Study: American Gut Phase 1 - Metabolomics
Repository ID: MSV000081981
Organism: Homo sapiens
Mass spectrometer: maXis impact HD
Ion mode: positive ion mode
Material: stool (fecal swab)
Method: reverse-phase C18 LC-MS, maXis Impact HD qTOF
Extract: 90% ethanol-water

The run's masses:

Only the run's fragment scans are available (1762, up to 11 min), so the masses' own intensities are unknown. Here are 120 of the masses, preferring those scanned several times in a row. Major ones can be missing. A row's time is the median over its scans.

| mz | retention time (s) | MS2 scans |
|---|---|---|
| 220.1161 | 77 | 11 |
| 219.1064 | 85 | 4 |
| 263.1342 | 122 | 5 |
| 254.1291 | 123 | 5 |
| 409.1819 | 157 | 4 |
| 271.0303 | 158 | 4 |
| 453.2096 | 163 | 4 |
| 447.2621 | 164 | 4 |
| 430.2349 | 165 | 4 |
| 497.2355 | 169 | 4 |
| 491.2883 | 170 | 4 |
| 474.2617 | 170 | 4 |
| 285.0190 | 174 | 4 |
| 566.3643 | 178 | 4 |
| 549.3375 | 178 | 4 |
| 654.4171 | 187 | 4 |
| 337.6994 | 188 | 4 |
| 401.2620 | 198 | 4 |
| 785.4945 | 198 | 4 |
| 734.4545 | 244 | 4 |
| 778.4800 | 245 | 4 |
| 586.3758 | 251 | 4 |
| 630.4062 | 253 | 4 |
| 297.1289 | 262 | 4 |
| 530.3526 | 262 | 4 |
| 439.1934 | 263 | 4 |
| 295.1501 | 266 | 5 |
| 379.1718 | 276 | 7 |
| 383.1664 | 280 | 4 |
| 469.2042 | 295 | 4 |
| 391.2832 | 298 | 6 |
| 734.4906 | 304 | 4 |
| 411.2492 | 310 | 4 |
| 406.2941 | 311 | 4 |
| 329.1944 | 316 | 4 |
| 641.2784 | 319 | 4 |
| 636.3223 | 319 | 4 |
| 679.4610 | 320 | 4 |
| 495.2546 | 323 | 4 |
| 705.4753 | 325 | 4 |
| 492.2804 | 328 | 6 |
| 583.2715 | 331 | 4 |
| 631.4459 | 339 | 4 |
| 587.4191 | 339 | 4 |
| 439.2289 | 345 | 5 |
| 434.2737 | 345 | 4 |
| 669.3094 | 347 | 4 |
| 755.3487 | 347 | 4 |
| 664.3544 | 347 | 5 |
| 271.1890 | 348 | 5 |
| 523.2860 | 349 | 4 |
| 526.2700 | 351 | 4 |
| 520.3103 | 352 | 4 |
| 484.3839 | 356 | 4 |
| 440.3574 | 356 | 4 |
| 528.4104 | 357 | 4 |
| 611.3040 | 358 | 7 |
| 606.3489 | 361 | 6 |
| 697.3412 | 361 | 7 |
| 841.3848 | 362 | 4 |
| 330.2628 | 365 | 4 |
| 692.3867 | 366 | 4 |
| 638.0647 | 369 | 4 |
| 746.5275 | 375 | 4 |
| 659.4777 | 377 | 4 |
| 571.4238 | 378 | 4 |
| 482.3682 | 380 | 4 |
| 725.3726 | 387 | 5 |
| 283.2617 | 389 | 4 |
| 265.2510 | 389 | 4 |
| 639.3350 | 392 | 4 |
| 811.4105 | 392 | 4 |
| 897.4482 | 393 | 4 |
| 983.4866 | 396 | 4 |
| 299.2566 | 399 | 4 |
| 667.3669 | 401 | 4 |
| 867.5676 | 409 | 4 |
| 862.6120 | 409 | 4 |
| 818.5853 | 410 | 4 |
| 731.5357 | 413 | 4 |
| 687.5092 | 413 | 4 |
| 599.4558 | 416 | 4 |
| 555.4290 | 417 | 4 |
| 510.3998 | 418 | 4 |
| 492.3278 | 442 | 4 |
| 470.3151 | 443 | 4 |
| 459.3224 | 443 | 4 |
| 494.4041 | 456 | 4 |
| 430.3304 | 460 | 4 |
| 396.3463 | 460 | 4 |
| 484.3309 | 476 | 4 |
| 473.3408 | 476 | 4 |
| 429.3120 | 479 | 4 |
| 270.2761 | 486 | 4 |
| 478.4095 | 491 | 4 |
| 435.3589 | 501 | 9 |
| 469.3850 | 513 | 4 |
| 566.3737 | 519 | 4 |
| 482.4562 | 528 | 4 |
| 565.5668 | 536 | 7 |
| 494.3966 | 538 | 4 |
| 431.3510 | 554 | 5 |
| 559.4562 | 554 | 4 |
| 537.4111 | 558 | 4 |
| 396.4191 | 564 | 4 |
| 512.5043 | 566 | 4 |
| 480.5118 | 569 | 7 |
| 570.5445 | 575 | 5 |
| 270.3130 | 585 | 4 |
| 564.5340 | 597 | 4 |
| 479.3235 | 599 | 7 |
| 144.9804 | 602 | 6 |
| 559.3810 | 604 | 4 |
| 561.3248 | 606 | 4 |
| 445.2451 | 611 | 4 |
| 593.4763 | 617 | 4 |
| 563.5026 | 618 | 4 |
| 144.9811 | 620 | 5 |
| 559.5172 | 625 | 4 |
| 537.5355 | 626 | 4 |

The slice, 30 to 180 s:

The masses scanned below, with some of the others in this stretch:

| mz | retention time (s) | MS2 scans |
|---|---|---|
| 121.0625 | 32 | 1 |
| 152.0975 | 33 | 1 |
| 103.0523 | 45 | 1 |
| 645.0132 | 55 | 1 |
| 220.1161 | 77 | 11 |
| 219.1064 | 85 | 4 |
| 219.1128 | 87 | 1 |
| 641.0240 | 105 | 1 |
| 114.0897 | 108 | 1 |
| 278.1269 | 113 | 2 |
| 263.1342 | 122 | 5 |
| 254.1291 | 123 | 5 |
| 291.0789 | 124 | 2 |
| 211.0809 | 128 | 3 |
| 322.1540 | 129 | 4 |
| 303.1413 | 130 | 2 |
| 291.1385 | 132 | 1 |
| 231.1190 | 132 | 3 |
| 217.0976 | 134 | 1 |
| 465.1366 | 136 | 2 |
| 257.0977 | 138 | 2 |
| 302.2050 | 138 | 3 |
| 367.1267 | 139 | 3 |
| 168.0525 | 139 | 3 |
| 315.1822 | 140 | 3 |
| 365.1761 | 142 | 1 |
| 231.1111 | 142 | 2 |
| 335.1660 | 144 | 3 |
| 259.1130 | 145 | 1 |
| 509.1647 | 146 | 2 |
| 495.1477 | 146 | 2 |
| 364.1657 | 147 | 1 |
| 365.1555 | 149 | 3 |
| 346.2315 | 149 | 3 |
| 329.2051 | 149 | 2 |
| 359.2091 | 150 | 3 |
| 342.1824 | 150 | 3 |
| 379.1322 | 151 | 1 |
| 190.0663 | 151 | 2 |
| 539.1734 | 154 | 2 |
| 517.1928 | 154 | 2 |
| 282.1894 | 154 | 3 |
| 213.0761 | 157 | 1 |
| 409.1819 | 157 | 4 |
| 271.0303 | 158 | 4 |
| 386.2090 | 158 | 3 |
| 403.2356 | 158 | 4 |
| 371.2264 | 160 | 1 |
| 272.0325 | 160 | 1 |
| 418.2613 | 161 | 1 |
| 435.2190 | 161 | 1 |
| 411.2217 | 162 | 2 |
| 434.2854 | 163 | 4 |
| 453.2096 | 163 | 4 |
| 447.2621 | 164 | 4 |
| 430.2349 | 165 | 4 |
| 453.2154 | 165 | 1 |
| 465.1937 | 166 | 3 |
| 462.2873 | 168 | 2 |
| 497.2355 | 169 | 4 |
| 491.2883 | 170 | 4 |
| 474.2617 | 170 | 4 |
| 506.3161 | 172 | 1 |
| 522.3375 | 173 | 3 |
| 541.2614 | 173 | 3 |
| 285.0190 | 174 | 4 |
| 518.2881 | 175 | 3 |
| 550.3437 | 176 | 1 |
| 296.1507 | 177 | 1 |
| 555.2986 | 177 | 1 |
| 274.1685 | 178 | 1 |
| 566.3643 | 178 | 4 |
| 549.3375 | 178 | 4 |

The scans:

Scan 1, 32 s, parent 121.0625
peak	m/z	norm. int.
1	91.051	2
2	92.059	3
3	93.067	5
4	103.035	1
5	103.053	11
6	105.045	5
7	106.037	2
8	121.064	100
Losses from the precursor: CO to 93.067, CH2O to 91.051. Fragments with one fitting formula: 103.053 C8H7+.

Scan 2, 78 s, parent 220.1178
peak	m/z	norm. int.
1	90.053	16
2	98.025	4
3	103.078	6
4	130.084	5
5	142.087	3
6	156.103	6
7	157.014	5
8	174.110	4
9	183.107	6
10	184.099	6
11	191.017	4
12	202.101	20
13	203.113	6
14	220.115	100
Composition C9H18NO5+; not identified further.

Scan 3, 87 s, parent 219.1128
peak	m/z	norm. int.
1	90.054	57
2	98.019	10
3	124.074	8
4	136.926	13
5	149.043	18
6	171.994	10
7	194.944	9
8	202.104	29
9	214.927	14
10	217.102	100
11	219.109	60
Best ion formula, uncertain: C12H15N2O2+. This scan alone may not settle the call.

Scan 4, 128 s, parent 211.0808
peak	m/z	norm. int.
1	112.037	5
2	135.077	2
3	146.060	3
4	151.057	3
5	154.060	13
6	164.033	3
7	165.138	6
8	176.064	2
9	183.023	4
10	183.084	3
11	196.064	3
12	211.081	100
Losses from the precursor: CO to 183.084.

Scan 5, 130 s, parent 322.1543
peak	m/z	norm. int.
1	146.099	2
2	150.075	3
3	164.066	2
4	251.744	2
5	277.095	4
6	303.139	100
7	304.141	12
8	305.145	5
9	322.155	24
Best ion formula, uncertain: C19H20N3O2+. This scan alone may not settle the call.

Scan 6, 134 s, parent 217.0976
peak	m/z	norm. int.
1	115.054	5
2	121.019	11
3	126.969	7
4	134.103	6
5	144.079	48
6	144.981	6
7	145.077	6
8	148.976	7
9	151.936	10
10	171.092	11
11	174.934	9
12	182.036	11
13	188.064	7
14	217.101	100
Losses from the precursor: CH2O2 to 171.092. Fragments with one fitting formula: 115.054 C9H7+.

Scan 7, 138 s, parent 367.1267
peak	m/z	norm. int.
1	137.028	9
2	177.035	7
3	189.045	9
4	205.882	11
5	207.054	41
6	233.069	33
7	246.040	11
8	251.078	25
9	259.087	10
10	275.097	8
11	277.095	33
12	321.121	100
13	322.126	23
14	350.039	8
Best ion formula, uncertain: C20H19N2O5+. This scan alone may not settle the call.
Peaks:
  m/z 207.054 C13H7N2O+
  m/z 233.069 C15H9N2O+
  m/z 251.078 C12H13NO5+•
  m/z 277.095 C17H13N2O2+ (loss of C3H6O3)
  m/z 321.121 C19H17N2O3+ (loss of CH2O2)

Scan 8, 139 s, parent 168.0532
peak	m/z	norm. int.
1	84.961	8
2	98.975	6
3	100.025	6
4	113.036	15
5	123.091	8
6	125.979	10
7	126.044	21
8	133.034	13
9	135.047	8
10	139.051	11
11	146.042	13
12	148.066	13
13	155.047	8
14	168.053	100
Unknown.

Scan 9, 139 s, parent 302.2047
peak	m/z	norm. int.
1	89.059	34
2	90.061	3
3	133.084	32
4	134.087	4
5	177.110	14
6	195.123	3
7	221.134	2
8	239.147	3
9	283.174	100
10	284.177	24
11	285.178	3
Probably not a sample metabolite as such: magnesium adduct ion, MgC16H31O2Na+.

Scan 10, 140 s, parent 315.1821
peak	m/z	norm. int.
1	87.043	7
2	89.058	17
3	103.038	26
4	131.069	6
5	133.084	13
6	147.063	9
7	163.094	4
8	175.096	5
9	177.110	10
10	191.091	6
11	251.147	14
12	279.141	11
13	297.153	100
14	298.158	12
Probably not a sample metabolite as such: magnesium adduct ion, MgC15H31O3S+.

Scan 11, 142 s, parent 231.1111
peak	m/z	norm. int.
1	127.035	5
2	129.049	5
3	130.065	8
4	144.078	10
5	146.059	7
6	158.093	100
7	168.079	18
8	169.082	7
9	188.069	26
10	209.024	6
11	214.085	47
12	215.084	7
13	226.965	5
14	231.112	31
Best ion formula, uncertain: C13H15N2O2+. This scan alone may not settle the call.

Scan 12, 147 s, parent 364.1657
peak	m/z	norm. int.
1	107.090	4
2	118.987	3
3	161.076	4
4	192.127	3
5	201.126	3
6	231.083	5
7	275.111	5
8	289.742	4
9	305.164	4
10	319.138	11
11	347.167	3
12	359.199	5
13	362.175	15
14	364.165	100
Best ion formula, uncertain: C21H22N3O3+. This scan alone may not settle the call.

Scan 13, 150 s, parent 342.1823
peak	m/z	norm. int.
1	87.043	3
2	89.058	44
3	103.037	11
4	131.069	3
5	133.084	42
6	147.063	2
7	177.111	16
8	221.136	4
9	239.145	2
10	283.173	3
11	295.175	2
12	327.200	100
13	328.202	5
Probably not a sample metabolite as such: magnesium adduct ion, MgC18H28N3S+.

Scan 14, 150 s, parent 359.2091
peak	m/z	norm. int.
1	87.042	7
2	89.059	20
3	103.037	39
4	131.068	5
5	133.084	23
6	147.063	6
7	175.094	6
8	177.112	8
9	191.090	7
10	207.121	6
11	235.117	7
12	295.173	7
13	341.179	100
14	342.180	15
Probably not a sample metabolite as such: magnesium adduct ion, MgC17H35O4S+.

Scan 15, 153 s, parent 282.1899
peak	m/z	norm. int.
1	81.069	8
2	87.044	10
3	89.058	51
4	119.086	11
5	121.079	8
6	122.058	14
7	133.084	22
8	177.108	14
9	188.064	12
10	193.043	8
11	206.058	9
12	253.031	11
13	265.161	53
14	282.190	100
Composition C12H28NO6+; not identified further. This scan alone may not settle the call.

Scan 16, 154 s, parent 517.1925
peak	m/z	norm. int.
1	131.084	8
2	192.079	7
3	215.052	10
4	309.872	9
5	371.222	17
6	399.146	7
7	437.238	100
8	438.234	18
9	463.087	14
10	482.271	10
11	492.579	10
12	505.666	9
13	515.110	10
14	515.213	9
Best ion formula, uncertain: C18H38NaO13S+. Another ion of the same compound would help confirm this.

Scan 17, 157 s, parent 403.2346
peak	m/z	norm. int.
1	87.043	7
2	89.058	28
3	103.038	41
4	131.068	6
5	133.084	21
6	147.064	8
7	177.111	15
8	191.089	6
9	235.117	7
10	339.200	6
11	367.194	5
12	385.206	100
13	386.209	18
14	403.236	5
Probably not a sample metabolite as such: magnesium adduct ion, MgC14H36N4O6Na+.

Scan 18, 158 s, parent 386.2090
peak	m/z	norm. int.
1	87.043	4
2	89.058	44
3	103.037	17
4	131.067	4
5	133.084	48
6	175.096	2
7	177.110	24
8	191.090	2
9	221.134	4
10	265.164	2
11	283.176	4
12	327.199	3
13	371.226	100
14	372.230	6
Probably not a sample metabolite as such: magnesium adduct ion, MgC13H34N2O9+. This scan alone may not settle the call.

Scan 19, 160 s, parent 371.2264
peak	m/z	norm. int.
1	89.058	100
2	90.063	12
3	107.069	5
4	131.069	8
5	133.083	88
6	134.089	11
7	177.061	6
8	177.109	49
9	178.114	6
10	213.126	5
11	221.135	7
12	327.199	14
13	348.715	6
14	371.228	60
Composition C16H35O9+; not identified further. This scan alone may not settle the call. Much of the strong signal is not assigned to this ion.

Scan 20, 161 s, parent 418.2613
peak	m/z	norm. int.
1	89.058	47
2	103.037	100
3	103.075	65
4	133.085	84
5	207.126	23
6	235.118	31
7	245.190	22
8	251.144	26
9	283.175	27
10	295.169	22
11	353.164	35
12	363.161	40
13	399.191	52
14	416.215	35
Fragments with one fitting formula: 103.075 C5H11O2+.

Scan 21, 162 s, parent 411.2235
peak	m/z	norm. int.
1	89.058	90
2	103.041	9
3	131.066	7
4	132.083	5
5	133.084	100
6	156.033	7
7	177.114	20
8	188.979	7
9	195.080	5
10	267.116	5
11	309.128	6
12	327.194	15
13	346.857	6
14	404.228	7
Best ion formula, uncertain: C18H35O10+. This scan alone may not settle the call. Much of the strong signal is not assigned to this ion.

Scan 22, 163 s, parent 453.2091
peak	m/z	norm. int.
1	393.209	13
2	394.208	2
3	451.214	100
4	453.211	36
Best ion formula, uncertain: C18H38KO10+. Another ion of the same compound would help confirm this. Much of the strong signal is not assigned to this ion.

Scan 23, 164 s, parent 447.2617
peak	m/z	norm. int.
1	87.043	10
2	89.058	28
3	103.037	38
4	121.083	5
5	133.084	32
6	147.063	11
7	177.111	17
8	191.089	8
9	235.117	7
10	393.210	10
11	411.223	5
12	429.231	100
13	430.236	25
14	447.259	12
Fragments with one fitting formula: 89.058 C4H9O2+, 87.043 C4H7O2+.

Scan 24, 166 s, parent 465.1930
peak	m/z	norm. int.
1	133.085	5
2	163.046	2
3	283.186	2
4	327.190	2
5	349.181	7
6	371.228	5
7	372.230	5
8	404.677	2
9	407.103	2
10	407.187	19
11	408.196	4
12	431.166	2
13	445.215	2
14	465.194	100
Best ion formula, uncertain: C18H34NaO12+. This scan alone may not settle the call.
Peaks:
  m/z 283.186 C14H28NaO4+
  m/z 349.181 C14H30NaO8+
  m/z 465.194 C18H34NaO12+ (precursor)

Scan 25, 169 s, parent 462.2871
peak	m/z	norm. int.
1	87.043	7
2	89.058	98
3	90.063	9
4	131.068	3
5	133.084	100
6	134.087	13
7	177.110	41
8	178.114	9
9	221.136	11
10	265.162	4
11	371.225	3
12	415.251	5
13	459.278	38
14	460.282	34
Fragments with one fitting formula: 89.058 C4H9O2+, 87.043 C4H7O2+.

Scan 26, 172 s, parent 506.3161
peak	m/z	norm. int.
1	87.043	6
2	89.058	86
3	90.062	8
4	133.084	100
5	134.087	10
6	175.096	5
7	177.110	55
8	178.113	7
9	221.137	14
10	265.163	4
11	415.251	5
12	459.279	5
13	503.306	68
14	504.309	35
Fragments with one fitting formula: 89.058 C4H9O2+, 87.043 C4H7O2+.

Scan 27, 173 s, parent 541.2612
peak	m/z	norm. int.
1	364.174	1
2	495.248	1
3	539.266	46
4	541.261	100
Best ion formula, uncertain: C22H46KO12+. Another ion of the same compound would help confirm this.

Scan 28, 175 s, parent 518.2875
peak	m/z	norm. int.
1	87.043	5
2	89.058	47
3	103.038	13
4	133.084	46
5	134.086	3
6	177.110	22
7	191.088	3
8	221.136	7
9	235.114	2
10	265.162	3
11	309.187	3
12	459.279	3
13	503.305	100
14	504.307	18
Fragments with one fitting formula: 103.038 C4H7O3+, 89.058 C4H9O2+.

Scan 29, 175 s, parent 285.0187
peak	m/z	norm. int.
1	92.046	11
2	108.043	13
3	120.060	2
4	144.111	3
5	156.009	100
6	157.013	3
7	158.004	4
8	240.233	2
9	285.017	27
Tentatively Sulfachloropyridazine, Nc1ccc(S(=O)(=O)Nc2ccc(Cl)nn2)cc1 (C10H9ClN4O2S, [M+H]+). This scan alone may not settle the call.
Peaks:
  m/z 156.009 C4H4N4OS+•
  m/z 285.017 C10H10ClN4O2S+ (precursor)
Candidates for C10H9ClN4O2S [M+H]+, with the chance of each:
  Sulfachloropyridazine, Nc1ccc(S(=O)(=O)Nc2ccc(Cl)nn2)cc1 0.51
  Sulfaclozine, Nc1ccc(S(=O)(=O)Nc2cncc(Cl)n2)cc1 0.30
  something else 0.19

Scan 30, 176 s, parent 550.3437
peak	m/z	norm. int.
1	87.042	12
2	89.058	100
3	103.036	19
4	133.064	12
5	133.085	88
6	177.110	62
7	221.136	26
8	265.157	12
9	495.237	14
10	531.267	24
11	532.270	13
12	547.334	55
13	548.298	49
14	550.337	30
Ion C23H52NO13+, likely [M+NH4]+ of C23H48O13; structure open.

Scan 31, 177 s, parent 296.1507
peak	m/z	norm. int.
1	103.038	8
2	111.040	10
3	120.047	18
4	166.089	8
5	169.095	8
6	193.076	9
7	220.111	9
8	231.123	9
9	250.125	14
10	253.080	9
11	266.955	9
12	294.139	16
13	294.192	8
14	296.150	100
Best ion formula, uncertain: C15H22NO5+. The call may need more than this one scan.

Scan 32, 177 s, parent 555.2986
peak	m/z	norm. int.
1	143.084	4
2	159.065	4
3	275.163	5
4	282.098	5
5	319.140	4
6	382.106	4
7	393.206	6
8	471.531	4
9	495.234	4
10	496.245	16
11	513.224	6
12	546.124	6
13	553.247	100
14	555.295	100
Appears at about the same time as scan 30, and together they fit one molecule, C23H48O13, as [M+NH4]+ there and [M+Na]+ here. That would make the ion C23H48NaO13+.

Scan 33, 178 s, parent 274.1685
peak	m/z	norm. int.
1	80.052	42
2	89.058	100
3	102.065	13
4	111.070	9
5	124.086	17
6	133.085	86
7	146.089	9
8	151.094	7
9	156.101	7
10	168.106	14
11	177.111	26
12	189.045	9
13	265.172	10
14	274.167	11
Fragments with one fitting formula: 102.065 C3H8N3O+.

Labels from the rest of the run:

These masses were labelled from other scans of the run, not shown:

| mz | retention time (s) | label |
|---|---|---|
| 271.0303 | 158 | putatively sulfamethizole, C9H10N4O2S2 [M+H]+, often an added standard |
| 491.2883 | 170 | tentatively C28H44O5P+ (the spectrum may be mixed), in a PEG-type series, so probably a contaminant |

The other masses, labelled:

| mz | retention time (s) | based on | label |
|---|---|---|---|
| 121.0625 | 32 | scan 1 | unlabelled |
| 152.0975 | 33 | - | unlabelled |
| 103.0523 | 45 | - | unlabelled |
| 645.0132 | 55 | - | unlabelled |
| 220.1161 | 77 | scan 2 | probably C9H18NO5+ |
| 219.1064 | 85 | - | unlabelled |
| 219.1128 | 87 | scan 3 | tentatively C12H15N2O2+ |
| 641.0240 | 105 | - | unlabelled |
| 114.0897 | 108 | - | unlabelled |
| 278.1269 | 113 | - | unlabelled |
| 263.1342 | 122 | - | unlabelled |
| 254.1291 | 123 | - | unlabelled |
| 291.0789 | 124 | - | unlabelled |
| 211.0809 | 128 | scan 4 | unlabelled |
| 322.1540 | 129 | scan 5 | tentatively C19H20N3O2+ |
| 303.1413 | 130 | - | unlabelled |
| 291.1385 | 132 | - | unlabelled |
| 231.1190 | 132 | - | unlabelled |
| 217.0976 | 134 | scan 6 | unlabelled |
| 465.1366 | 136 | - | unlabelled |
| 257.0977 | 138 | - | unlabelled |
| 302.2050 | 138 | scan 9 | probably a magnesium adduct ion |
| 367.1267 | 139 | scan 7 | tentatively C20H19N2O5+ |
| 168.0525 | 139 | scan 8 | unlabelled |
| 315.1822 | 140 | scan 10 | probably a magnesium adduct ion, in a PEG-type series, so probably a contaminant |
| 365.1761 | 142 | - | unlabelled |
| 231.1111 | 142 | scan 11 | tentatively C13H15N2O2+ |
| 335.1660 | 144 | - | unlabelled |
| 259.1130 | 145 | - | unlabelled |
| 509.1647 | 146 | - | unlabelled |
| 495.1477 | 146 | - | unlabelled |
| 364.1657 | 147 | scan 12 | tentatively C21H22N3O3+ |
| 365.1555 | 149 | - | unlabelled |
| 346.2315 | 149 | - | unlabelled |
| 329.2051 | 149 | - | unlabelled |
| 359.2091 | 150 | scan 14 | probably a magnesium adduct ion, in a PEG-type series, so probably a contaminant |
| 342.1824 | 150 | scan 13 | probably a magnesium adduct ion, in a PEG-type series, so probably a contaminant |
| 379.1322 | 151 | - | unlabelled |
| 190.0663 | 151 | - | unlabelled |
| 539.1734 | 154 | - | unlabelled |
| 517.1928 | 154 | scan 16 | tentatively C18H38NaO13S+ |
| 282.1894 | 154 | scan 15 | probably C12H28NO6+ |
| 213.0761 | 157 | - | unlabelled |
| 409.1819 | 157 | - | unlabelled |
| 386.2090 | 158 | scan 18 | probably a magnesium adduct ion, in a PEG-type series, so probably a contaminant |
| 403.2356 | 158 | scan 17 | probably a magnesium adduct ion, in a PEG-type series, so probably a contaminant |
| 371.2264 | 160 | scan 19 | probably C16H35O9+ (the spectrum may be mixed) |
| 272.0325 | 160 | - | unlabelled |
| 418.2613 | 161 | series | probably a PEG-type polymer or detergent, in a series 44.026 Da apart in neutral mass |
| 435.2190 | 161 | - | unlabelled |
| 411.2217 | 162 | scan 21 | tentatively C18H35O10+ (the spectrum may be mixed) |
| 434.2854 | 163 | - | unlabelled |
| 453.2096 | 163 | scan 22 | tentatively C18H38KO10+ (the spectrum may be mixed) |
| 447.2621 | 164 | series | probably a PEG-type polymer or detergent, in a series 44.026 Da apart in neutral mass |
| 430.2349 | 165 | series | probably a PEG-type polymer or detergent, in a series 44.026 Da apart in neutral mass |
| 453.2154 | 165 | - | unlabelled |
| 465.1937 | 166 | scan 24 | tentatively C18H34NaO12+ |
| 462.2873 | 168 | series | probably a PEG-type polymer or detergent, in a series 44.026 Da apart in neutral mass |
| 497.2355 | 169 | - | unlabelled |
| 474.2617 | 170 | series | probably a PEG-type polymer or detergent, in a series 44.026 Da apart in neutral mass |
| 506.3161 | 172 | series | probably a PEG-type polymer or detergent, in a series 44.026 Da apart in neutral mass |
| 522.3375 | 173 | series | probably a PEG-type polymer or detergent, in a series 44.026 Da apart in neutral mass |
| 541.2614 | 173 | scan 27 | tentatively C22H46KO12+ |
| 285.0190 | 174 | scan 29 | tentatively Sulfachloropyridazine, C10H9ClN4O2S [M+H]+, often an added standard |
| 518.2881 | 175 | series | probably a PEG-type polymer or detergent, in a series 44.026 Da apart in neutral mass |
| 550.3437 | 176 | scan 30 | probably C23H48O13 [M+NH4]+, in a PEG-type series, so probably a contaminant |
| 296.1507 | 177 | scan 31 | tentatively C15H22NO5+ |
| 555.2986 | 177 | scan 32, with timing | probably [M+Na]+ of the molecule that gives 550.3437 (C23H48O13), in a PEG-type series, so probably a contaminant |
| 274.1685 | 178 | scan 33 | unlabelled |
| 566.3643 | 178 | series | probably a PEG-type polymer or detergent, in a series 44.026 Da apart in neutral mass |
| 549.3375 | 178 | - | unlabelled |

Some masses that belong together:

- At 176 s, 2 masses probably come from one molecule, C23H48O13, in a PEG-type series, so probably a contaminant: 550.3437 [M+NH4]+ and 555.2986 [M+Na]+.